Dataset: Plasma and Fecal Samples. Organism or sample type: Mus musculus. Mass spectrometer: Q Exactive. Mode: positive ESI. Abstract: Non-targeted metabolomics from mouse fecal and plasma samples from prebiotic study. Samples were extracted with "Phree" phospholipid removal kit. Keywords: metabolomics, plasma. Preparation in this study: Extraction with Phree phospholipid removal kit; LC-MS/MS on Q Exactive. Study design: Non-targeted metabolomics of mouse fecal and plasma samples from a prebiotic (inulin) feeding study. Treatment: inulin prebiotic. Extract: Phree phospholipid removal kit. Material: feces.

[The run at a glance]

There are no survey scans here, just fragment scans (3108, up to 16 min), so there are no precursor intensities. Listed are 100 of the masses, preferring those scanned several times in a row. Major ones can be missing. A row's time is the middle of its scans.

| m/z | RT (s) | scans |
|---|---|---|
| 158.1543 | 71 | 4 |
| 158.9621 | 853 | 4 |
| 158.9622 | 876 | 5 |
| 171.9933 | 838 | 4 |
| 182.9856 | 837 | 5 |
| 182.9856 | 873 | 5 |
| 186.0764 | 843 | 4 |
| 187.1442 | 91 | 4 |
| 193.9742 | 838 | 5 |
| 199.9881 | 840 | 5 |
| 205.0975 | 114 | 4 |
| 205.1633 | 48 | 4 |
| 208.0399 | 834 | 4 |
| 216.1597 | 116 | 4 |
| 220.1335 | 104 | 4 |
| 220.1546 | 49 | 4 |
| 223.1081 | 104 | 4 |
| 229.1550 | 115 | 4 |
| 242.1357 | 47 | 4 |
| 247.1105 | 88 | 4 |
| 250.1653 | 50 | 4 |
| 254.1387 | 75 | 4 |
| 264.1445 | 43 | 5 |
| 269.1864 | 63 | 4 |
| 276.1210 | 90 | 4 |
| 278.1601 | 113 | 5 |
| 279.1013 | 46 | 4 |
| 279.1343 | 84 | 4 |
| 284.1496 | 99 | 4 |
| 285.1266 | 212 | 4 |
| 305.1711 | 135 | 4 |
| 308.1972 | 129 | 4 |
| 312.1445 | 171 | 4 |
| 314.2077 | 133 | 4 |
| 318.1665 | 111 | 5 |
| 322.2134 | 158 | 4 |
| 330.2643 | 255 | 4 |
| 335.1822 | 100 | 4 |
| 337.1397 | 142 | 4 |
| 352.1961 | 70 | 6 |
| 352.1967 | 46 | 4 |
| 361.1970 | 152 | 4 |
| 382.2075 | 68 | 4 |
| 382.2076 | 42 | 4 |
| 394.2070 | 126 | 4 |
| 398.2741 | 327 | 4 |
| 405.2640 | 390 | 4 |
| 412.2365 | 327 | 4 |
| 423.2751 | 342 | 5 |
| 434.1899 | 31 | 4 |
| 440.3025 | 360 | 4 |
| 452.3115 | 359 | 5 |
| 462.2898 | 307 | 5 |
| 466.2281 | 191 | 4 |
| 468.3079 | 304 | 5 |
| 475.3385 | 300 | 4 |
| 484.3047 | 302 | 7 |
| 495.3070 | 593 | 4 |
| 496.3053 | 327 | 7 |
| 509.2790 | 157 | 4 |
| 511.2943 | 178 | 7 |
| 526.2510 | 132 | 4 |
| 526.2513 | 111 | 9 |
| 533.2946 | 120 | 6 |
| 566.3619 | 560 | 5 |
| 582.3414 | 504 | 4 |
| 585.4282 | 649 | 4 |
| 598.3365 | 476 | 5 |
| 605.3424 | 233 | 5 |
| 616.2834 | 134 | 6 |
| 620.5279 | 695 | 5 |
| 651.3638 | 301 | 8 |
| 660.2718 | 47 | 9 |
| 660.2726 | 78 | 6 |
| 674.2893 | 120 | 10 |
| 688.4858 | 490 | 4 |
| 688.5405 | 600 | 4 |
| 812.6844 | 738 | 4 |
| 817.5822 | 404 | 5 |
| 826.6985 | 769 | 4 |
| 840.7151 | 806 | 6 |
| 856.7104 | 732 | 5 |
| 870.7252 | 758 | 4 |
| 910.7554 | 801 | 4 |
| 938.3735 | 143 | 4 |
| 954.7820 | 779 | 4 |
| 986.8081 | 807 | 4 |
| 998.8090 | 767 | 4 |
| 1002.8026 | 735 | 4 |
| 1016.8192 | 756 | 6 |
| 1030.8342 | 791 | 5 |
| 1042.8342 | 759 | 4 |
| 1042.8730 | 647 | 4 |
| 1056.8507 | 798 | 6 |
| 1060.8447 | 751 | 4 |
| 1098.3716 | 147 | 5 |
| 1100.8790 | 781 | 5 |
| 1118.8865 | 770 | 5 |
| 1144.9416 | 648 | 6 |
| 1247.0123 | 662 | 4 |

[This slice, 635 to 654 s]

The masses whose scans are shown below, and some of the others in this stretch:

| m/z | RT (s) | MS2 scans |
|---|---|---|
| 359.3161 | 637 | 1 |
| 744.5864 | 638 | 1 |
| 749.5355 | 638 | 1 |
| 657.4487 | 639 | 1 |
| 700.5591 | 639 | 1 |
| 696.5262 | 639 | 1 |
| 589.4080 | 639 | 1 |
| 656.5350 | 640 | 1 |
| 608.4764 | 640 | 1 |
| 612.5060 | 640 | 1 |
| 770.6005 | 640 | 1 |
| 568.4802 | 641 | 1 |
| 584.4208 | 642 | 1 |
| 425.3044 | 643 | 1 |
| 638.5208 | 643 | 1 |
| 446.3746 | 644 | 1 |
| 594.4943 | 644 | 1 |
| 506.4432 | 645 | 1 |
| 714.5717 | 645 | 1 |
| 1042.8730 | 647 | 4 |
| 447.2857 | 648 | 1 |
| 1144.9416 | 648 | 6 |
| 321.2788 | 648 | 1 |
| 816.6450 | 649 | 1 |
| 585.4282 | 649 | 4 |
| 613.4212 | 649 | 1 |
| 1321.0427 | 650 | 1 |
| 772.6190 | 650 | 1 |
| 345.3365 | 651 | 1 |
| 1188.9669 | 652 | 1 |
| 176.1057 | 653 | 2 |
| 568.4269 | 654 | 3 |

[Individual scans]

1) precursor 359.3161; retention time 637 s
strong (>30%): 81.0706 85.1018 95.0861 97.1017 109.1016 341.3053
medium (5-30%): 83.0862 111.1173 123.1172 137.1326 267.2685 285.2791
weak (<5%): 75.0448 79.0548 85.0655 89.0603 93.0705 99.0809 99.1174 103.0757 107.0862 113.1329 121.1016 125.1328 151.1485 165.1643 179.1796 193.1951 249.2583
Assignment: C21H42O4, [M+H]+: MG 18:0 or an isomer (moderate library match). Class: monoacylglycerol.
Peak formulas, by exact mass:
- 75.0448: C3H7O2+
- 81.0706: C6H9+
- 83.0862: C6H11+
- 85.0655: C5H9O+
- 85.1018: C6H13+
- 95.0861: C7H11+
- 97.1017: C7H13+
- 99.0809: C6H11O+
- 99.1174: C7H15+
- 103.0757: C5H11O2+
- 107.0862: C8H11+
- 109.1016: C8H13+
- 111.1173: C8H15+
- 121.1016: C9H13+
- 123.1172: C9H15+
- 125.1328: C9H17+
- 137.1326: C10H17+
- 151.1485: C11H19+
- 165.1643: C12H21+
- 179.1796: C13H23+
- 249.2583: C18H33+
- 267.2685: C18H35O+ (loss of C3H8O3)
- 285.2791: C18H37O2+ (loss of C3H6O2)
- 341.3053: C21H41O3+ (loss of H2O)

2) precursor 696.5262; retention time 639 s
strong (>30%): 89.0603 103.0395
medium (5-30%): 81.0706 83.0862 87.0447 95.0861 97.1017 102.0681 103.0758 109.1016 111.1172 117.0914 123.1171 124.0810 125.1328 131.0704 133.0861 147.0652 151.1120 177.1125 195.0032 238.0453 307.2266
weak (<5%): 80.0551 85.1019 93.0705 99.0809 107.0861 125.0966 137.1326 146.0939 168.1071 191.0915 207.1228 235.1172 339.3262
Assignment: Likely formula C36H70O11 ([M+NH4]+, ion C36H74NO11+). Class: Carboxylic acids and derivatives.
Peak formulas, by exact mass:
- 81.0706: C6H9+
- 83.0862: C6H11+
- 85.1019: C6H13+
- 87.0447: C4H7O2+
- 89.0603: C4H9O2+
- 95.0861: C7H11+
- 97.1017: C7H13+
- 103.0395: C4H7O3+
- 103.0758: C5H11O2+
- 109.1016: C8H13+
- 111.1172: C8H15+
- 117.0914: C6H13O2+
- 123.1171: C9H15+
- 125.1328: C9H17+
- 131.0704: C6H11O3+
- 133.0861: C6H13O3+
- 147.0652: C6H11O4+
- 151.1120: C10H15O+
- 177.1125: C8H17O4+
- 191.0915: C8H15O5+
- 235.1172: C10H19O6+
- 307.2266: C19H31O3+
Candidates for C36H70O11 [M+NH4]+, with the chance of each:
- CCCCCCCCC=CCCCCCCCCOCCOCCOCCOCCOCCOCCOCCOCCOCC(=O)O (in silico) (17%)
- other (83%)

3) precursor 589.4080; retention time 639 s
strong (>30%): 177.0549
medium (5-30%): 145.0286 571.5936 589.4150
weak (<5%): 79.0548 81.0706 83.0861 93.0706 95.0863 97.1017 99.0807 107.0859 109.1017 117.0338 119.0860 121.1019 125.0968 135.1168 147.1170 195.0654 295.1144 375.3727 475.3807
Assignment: The ion is C30H62KO8+. Another ion of the same compound would help confirm this.

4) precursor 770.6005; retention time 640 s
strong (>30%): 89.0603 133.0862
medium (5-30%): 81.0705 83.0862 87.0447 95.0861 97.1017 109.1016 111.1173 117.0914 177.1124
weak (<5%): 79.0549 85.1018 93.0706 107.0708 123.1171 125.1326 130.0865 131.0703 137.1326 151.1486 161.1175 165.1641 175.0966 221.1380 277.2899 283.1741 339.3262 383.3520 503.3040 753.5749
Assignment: Likely formula C40H80O12 ([M+NH4]+, ion C40H84NO12+). Class: Organooxygen compounds.
Peak formulas, by exact mass:
- 81.0705: C6H9+
- 83.0862: C6H11+
- 85.1018: C6H13+
- 87.0447: C4H7O2+
- 89.0603: C4H9O2+
- 95.0861: C7H11+
- 97.1017: C7H13+
- 109.1016: C8H13+
- 111.1173: C8H15+
- 117.0914: C6H13O2+
- 123.1171: C9H15+
- 125.1326: C9H17+
- 133.0862: C6H13O3+
- 177.1124: C8H17O4+
Candidates for C40H80O12 [M+NH4]+, with the chance of each:
- CCCCCCCCC=CCCCCCCCCOCCOCCOCCOCCOCCOCCOCCOCCOCCOCCOCCO (in silico) (20%)
- other (80%)

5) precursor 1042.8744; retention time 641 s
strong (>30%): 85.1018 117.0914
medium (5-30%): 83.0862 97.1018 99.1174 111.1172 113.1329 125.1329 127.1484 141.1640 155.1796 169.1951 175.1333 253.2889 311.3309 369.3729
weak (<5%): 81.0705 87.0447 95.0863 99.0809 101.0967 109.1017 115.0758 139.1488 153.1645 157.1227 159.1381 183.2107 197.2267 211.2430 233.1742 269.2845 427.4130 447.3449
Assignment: Likely formula C57H116O14 ([M+NH4]+, ion C57H120NO14+). A better scan would help confirm this.
Peak formulas, by exact mass:
- 83.0862: C6H11+
- 85.1018: C6H13+
- 97.1018: C7H13+
- 99.1174: C7H15+
- 101.0967: C6H13O+
- 111.1172: C8H15+
- 113.1329: C8H17+
- 115.0758: C6H11O2+
- 117.0914: C6H13O2+
- 125.1329: C9H17+
- 127.1484: C9H19+
- 141.1640: C10H21+
- 155.1796: C11H23+
- 169.1951: C12H25+
- 175.1333: C9H19O3+
- 183.2107: C13H27+
- 253.2889: C18H37+
- 311.3309: C21H43O+
- 369.3729: C24H49O2+
Candidates for C57H116O14 [M+NH4]+, with the chance of each:
- CCCCCCCCCCCCCCCCCCOCC(C)OCC(C)OCC(C)OCC(C)OCC(C)OCC(C)OCC(C)OCC(C)OCC(C)OCC(C)OCC(C)OCC(C)OCC(C)O (in silico) (13%)
- other (87%)

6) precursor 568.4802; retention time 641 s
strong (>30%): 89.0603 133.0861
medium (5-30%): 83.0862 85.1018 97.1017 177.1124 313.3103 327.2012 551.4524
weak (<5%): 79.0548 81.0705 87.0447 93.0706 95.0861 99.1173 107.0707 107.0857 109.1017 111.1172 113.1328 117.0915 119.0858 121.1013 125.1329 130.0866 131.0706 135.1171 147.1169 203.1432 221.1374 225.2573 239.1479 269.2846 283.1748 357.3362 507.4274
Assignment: Tentatively CCCCCCCCCCCCCCCCOCCOCCOCCOCCOCCOCCOCCO or a related isomer (C30H62O8, [M+NH4]+). Class: Organooxygen compounds.
Peak formulas, by exact mass:
- 83.0862: C6H11+
- 85.1018: C6H13+
- 97.1017: C7H13+
- 111.1172: C8H15+
- 117.0915: C6H13O2+
- 327.2012: C14H31O8+
- 551.4524: C30H63O8+ (loss of NH3)

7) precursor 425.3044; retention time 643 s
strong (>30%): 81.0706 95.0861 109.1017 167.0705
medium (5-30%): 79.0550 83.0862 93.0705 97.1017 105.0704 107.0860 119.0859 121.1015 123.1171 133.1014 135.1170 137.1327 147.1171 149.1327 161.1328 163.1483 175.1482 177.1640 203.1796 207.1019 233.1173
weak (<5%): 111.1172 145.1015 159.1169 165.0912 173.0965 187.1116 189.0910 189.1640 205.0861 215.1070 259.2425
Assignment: Likely formula C28H40O3 ([M+H]+, ion C28H41O3+).
Peak formulas, by exact mass:
- 79.0550: C6H7+
- 81.0706: C6H9+
- 83.0862: C6H11+
- 93.0705: C7H9+
- 95.0861: C7H11+
- 97.1017: C7H13+
- 105.0704: C8H9+
- 107.0860: C8H11+
- 109.1017: C8H13+
- 111.1172: C8H15+
- 119.0859: C9H11+
- 121.1015: C9H13+
- 123.1171: C9H15+
- 133.1014: C10H13+
- 135.1170: C10H15+
- 137.1327: C10H17+
- 147.1171: C11H15+
- 149.1327: C11H17+
- 161.1328: C12H17+
- 163.1483: C12H19+
- 167.0705: C9H11O3+
- 175.1482: C13H19+
- 177.1640: C13H21+
- 189.0910: C12H13O2+
- 189.1640: C14H21+
- 203.1796: C15H23+
- 207.1019: C12H15O3+
- 215.1070: C14H15O2+
- 233.1173: C14H17O3+
- 259.2425: C19H31+
Candidates for C28H40O3 [M+H]+, with the chance of each:
- COC1=CC(=O)C(C)=C(CC=C(C)CCC=C(C)CCC=C(C)CCC=C(C)C)C1=O (45%)
- COC1=CC(=O)C(CC=C(C)CCC=C(C)CCC=C(C)CCC=C(C)C)=C(C)C1=O (in silico) (3%)
- other (52%)

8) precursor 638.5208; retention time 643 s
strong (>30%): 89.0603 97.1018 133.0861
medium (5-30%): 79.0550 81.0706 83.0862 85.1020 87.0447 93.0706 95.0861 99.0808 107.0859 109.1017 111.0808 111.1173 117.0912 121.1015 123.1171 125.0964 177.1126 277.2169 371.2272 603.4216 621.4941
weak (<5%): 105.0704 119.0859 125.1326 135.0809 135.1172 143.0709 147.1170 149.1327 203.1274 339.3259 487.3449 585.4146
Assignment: Likely formula C34H68O9 ([M+NH4]+, ion C34H72NO9+). Class: Organooxygen compounds.
Peak formulas, by exact mass:
- 79.0550: C6H7+
- 81.0706: C6H9+
- 83.0862: C6H11+
- 85.1020: C6H13+
- 87.0447: C4H7O2+
- 93.0706: C7H9+
- 95.0861: C7H11+
- 97.1018: C7H13+
- 99.0808: C6H11O+
- 105.0704: C8H9+
- 107.0859: C8H11+
- 109.1017: C8H13+
- 111.0808: C7H11O+
- 111.1173: C8H15+
- 117.0912: C6H13O2+
- 121.1015: C9H13+
- 123.1171: C9H15+
- 125.0964: C8H13O+
- 125.1326: C9H17+
- 277.2169: C18H29O2+
- 339.3259: C22H43O2+
- 371.2272: C16H35O9+
- 621.4941: C34H69O9+ (loss of NH3)
Candidates for C34H68O9 [M+NH4]+, with the chance of each:
- CCCCCCCCC=CCCCCCCCCOCCOCCOCCOCCOCCOCCOCCOCCO (53%)
- CCCCCCCCC=CCCCCCCCCC(O)COCCOCCOCCOCCOCCOCCOCCO (6%)
- other (41%)

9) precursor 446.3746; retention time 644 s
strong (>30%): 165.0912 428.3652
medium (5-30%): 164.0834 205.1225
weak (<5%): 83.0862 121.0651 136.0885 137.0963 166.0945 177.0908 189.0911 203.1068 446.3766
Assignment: Ion C27H48N3O2+; neutral C27H47N3O2, RDBE 6; structure open.
Peak formulas, by exact mass:
- 164.0834: C10H12O2+•
- 165.0912: C10H13O2+
- 205.1225: C13H17O2+
- 428.3652: C27H46N3O+ (loss of H2O)
- 446.3766: C27H48N3O2+ precursor

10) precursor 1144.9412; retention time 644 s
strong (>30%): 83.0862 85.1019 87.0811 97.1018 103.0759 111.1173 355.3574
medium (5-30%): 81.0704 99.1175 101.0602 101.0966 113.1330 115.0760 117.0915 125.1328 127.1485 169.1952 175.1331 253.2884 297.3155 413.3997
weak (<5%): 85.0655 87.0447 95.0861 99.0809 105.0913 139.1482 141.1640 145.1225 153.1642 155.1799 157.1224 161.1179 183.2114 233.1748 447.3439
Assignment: Low-mass fragments fit 169.1952 C12H25+, 127.1485 C9H19+, 125.1328 C9H17+, 117.0915 C6H13O2+, 115.0760 C6H11O2+, 113.1330 C8H17+, 111.1173 C8H15+, 103.0759 C5H11O2+, 101.0966 C6H13O+, 101.0602 C5H9O2+, 99.1175 C7H15+, 97.1018 C7H13+, 87.0811 C5H11O+, 85.1019 C6H13+, 83.0862 C6H11+, 81.0704 C6H9+.

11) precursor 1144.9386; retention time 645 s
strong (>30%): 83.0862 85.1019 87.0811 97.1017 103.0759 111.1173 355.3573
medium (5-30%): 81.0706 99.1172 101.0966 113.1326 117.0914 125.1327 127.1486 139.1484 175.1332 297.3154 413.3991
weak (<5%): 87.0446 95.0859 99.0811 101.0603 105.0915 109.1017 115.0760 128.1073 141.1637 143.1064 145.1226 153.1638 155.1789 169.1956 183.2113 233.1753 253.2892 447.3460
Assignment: Low-mass fragments fit 139.1484 C10H19+, 127.1486 C9H19+, 125.1327 C9H17+, 117.0914 C6H13O2+, 113.1326 C8H17+, 111.1173 C8H15+, 103.0759 C5H11O2+, 101.0966 C6H13O+, 99.1172 C7H15+, 97.1017 C7H13+, 87.0811 C5H11O+, 85.1019 C6H13+, 83.0862 C6H11+, 81.0706 C6H9+.

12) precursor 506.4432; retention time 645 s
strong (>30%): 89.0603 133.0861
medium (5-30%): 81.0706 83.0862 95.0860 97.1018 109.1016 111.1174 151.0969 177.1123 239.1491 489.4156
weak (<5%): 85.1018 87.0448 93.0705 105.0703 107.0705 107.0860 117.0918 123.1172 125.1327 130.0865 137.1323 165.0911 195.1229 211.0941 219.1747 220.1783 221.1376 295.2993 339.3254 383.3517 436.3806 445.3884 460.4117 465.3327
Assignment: Likely formula C28H56O6 ([M+NH4]+, ion C28H60NO6+).
Peak formulas, by exact mass:
- 81.0706: C6H9+
- 83.0862: C6H11+
- 85.1018: C6H13+
- 95.0860: C7H11+
- 97.1018: C7H13+
- 109.1016: C8H13+
- 111.1174: C8H15+
- 125.1327: C9H17+
- 151.0969: C6H15O4+
- 219.1747: C15H23O+
- 239.1491: C10H23O6+
- 489.4156: C28H57O6+ (loss of NH3)
Candidates for C28H56O6 [M+NH4]+, with the chance of each:
- CCCCCCCCC=CCCCCCCCCOCCOCCOCCOCCOCCO (49%)
- other (51%)

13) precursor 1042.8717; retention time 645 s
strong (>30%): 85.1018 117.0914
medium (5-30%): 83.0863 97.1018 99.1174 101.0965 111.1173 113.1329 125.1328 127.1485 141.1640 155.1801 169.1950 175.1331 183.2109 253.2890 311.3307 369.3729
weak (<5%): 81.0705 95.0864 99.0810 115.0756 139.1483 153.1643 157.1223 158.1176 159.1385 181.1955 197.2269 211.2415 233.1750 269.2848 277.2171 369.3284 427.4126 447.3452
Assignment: Likely formula C57H116O14 ([M+NH4]+, ion C57H120NO14+). A better scan would help confirm this.
Peak formulas, by exact mass:
- 83.0863: C6H11+
- 85.1018: C6H13+
- 97.1018: C7H13+
- 99.1174: C7H15+
- 101.0965: C6H13O+
- 111.1173: C8H15+
- 113.1329: C8H17+
- 115.0756: C6H11O2+
- 117.0914: C6H13O2+
- 125.1328: C9H17+
- 127.1485: C9H19+
- 141.1640: C10H21+
- 155.1801: C11H23+
- 169.1950: C12H25+
- 175.1331: C9H19O3+
- 183.2109: C13H27+
- 253.2890: C18H37+
- 311.3307: C21H43O+
- 369.3729: C24H49O2+
Candidates for C57H116O14 [M+NH4]+, with the chance of each:
- CCCCCCCCCCCCCCCCCCOCC(C)OCC(C)OCC(C)OCC(C)OCC(C)OCC(C)OCC(C)OCC(C)OCC(C)OCC(C)OCC(C)OCC(C)OCC(C)O (in silico) (13%)
- other (87%)

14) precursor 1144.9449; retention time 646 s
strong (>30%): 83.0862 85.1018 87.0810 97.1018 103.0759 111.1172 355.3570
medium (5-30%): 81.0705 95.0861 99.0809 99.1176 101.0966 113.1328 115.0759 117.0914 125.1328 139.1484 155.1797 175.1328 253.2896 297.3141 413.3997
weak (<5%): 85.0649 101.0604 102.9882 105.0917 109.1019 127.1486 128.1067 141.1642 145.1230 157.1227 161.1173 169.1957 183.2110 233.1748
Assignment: Low-mass fragments fit 155.1797 C11H23+, 139.1484 C10H19+, 125.1328 C9H17+, 117.0914 C6H13O2+, 115.0759 C6H11O2+, 113.1328 C8H17+, 111.1172 C8H15+, 103.0759 C5H11O2+, 101.0966 C6H13O+, 99.1176 C7H15+, 99.0809 C6H11O+, 97.1018 C7H13+, 95.0861 C7H11+, 87.0810 C5H11O+, 85.1018 C6H13+, 83.0862 C6H11+, 81.0705 C6H9+.

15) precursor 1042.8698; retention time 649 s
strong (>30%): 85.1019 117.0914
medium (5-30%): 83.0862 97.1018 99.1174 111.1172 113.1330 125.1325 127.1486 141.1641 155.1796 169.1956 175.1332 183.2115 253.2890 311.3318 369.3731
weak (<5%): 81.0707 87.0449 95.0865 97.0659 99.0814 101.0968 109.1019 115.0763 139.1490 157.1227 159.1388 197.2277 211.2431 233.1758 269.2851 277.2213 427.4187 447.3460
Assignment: Likely formula C57H116O14 ([M+NH4]+, ion C57H120NO14+).
Peak formulas, by exact mass:
- 83.0862: C6H11+
- 85.1019: C6H13+
- 97.1018: C7H13+
- 99.1174: C7H15+
- 101.0968: C6H13O+
- 111.1172: C8H15+
- 113.1330: C8H17+
- 117.0914: C6H13O2+
- 125.1325: C9H17+
- 127.1486: C9H19+
- 141.1641: C10H21+
- 155.1796: C11H23+
- 169.1956: C12H25+
- 175.1332: C9H19O3+
- 183.2115: C13H27+
- 253.2890: C18H37+
- 311.3318: C21H43O+
- 369.3731: C24H49O2+
Candidates for C57H116O14 [M+NH4]+, with the chance of each:
- CCCCCCCCCCCCCCCCCCOCC(C)OCC(C)OCC(C)OCC(C)OCC(C)OCC(C)OCC(C)OCC(C)OCC(C)OCC(C)OCC(C)OCC(C)OCC(C)O (in silico) (18%)
- other (82%)

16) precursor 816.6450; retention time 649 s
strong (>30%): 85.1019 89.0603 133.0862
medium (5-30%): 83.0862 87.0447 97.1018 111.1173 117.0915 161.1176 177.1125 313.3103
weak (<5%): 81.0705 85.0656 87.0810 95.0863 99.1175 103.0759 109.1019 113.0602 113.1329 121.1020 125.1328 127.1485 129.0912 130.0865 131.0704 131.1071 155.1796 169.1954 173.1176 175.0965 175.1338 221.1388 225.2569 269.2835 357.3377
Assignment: Likely formula C42H86O13 ([M+NH4]+, ion C42H90NO13+). Class: Organooxygen compounds.
Peak formulas, by exact mass:
- 83.0862: C6H11+
- 85.1019: C6H13+
- 87.0447: C4H7O2+
- 89.0603: C4H9O2+
- 95.0863: C7H11+
- 97.1018: C7H13+
- 99.1175: C7H15+
- 111.1173: C8H15+
- 117.0915: C6H13O2+
- 133.0862: C6H13O3+
- 161.1176: C8H17O3+
- 177.1125: C8H17O4+
- 269.2835: C18H37O+
- 313.3103: C20H41O2+
- 357.3377: C22H45O3+

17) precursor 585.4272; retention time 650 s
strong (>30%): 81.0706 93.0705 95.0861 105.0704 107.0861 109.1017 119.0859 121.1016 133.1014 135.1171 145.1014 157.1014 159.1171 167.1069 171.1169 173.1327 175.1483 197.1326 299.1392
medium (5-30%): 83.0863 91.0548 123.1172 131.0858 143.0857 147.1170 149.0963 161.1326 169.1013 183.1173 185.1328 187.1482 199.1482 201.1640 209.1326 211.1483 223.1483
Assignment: Tentatively Antheraxanthin, CC(C=CC=C(C)C=CC1=C(C)CC(O)CC1(C)C)=CC=CC=C(C)C=CC=C(C)C=CC12OC1(C)CC(O)CC2(C)C (C40H56O3, [M+H]+).
Peak formulas, by exact mass:
- 81.0706: C6H9+
- 83.0863: C6H11+
- 91.0548: C7H7+
- 93.0705: C7H9+
- 95.0861: C7H11+
- 105.0704: C8H9+
- 107.0861: C8H11+
- 109.1017: C8H13+
- 119.0859: C9H11+
- 121.1016: C9H13+
- 123.1172: C9H15+
- 131.0858: C10H11+
- 133.1014: C10H13+
- 135.1171: C10H15+
- 143.0857: C11H11+
- 145.1014: C11H13+
- 147.1170: C11H15+
- 149.0963: C10H13O+
- 157.1014: C12H13+
- 159.1171: C12H15+
- 161.1326: C12H17+
- 167.1069: C10H15O2+
- 169.1013: C13H13+
- 171.1169: C13H15+
- 173.1327: C13H17+
- 175.1483: C13H19+
- 183.1173: C14H15+
- 185.1328: C14H17+
- 187.1482: C14H19+
- 197.1326: C15H17+
- 199.1482: C15H19+
- 201.1640: C15H21+
- 209.1326: C16H17+
- 211.1483: C16H19+
- 223.1483: C17H19+
Candidates for C40H56O3 [M+H]+, with the chance of each:
- Antheraxanthin, CC(C=CC=C(C)C=CC1=C(C)CC(O)CC1(C)C)=CC=CC=C(C)C=CC=C(C)C=CC12OC1(C)CC(O)CC2(C)C (52%)
- Flavoxanthin, CC(C=CC=C(C)C=CC1C(C)=CC(O)CC1(C)C)=CC=CC=C(C)C=CC=C(C)C1C=C2C(C)(C)CC(O)CC2(C)O1 (14%)
- CC(C=CC=C(C)C=CC1C(C)=CC(O)CC1(C)C)=CC=CC=C(C)C=CC=C(C)C=CC1(O)C(C)=CC(O)CC1(C)C (7%)
- other (27%)

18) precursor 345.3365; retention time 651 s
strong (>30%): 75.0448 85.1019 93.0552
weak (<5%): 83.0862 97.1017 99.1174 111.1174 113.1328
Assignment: [M+H]+ of C21H44O3. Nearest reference: MG O-18:0; the fit is partial. The spectrum gives chain length, not branching or attachment site.
Peak formulas, by exact mass:
- 75.0448: C3H7O2+
- 83.0862: C6H11+
- 85.1019: C6H13+
- 93.0552: C3H9O3+
- 97.1017: C7H13+
- 99.1174: C7H15+

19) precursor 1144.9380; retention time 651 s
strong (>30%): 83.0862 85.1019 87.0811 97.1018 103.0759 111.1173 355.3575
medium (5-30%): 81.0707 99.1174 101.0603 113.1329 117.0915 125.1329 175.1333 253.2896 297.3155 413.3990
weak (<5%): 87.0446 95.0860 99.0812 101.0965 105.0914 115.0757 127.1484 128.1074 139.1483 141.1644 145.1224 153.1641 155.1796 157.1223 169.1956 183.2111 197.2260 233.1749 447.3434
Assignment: Low-mass fragments fit 125.1329 C9H17+, 117.0915 C6H13O2+, 113.1329 C8H17+, 111.1173 C8H15+, 103.0759 C5H11O2+, 101.0603 C5H9O2+, 99.1174 C7H15+, 97.1018 C7H13+, 87.0811 C5H11O+, 85.1019 C6H13+, 83.0862 C6H11+, 81.0707 C6H9+.

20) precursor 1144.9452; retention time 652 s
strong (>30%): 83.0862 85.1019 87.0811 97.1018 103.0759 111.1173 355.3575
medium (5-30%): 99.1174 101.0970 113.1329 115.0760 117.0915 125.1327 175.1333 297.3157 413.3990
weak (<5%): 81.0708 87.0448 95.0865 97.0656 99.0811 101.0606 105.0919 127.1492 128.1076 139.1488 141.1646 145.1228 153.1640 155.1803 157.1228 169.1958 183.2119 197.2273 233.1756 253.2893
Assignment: Low-mass fragments fit 125.1327 C9H17+, 117.0915 C6H13O2+, 115.0760 C6H11O2+, 113.1329 C8H17+, 111.1173 C8H15+, 103.0759 C5H11O2+, 101.0970 C6H13O+, 99.1174 C7H15+, 97.1018 C7H13+, 87.0811 C5H11O+, 85.1019 C6H13+, 83.0862 C6H11+.

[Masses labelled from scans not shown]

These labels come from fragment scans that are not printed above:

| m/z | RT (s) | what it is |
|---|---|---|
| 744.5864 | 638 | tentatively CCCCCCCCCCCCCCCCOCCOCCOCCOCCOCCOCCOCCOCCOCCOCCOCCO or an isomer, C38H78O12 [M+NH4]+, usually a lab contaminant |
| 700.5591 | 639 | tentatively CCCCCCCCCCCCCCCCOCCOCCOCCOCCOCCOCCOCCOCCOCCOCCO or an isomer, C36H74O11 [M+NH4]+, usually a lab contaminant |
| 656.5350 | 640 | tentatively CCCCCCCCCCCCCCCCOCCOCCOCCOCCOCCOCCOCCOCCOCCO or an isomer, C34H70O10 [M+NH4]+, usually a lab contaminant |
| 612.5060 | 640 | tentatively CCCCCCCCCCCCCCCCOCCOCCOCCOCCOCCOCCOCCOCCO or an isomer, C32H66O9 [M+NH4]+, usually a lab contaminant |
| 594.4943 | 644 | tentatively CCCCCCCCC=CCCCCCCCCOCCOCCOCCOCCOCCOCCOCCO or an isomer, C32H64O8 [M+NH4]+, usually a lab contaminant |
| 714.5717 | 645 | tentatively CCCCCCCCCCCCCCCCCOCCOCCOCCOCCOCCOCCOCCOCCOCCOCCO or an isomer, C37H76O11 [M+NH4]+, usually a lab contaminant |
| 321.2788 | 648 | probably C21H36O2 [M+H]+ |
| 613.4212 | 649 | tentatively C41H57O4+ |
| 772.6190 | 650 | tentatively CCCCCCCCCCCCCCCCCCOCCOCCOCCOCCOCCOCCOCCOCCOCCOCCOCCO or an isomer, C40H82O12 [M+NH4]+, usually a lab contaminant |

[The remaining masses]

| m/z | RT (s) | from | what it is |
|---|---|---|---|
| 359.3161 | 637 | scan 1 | tentatively MG 18:0 or an isomer, C21H42O4 [M+H]+ |
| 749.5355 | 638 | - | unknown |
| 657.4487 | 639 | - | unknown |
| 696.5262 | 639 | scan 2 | probably C36H70O11 [M+NH4]+ |
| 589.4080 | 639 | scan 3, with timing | probably [M+K]+ of the molecule that gives 568.4802 (tentatively CCCCCCCCCCCCCCCCOCCOCCOCCOCCOCCOCCOCCO or an isomer), usually a lab contaminant |
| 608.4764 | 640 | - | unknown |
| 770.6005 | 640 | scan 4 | probably C40H80O12 [M+NH4]+ |
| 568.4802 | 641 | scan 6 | tentatively CCCCCCCCCCCCCCCCOCCOCCOCCOCCOCCOCCOCCO or an isomer, C30H62O8 [M+NH4]+, usually a lab contaminant |
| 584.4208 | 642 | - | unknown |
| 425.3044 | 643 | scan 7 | probably C28H40O3 [M+H]+ |
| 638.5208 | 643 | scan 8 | probably C34H68O9 [M+NH4]+ |
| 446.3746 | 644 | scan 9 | C27H48N3O2+ |
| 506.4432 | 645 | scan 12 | probably C28H56O6 [M+NH4]+ |
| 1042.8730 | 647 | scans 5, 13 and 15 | probably C57H116O14 [M+NH4]+ |
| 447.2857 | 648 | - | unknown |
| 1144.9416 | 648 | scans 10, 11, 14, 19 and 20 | unknown |
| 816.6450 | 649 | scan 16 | probably C42H86O13 [M+NH4]+ |
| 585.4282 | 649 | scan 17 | tentatively Antheraxanthin, C40H56O3 [M+H]+ |
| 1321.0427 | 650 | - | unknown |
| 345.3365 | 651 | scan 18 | tentatively MG O-18:0 or an isomer, C21H44O3 [M+H]+ |
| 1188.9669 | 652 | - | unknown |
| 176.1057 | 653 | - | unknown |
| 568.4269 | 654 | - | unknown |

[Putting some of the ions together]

- At 641 s, 2 masses probably come from one molecule, tentatively CCCCCCCCCCCCCCCCOCCOCCOCCOCCOCCOCCOCCO or an isomer (C30H62O8), usually a lab contaminant: 568.4802 [M+NH4]+ and 589.4080 [M+K]+.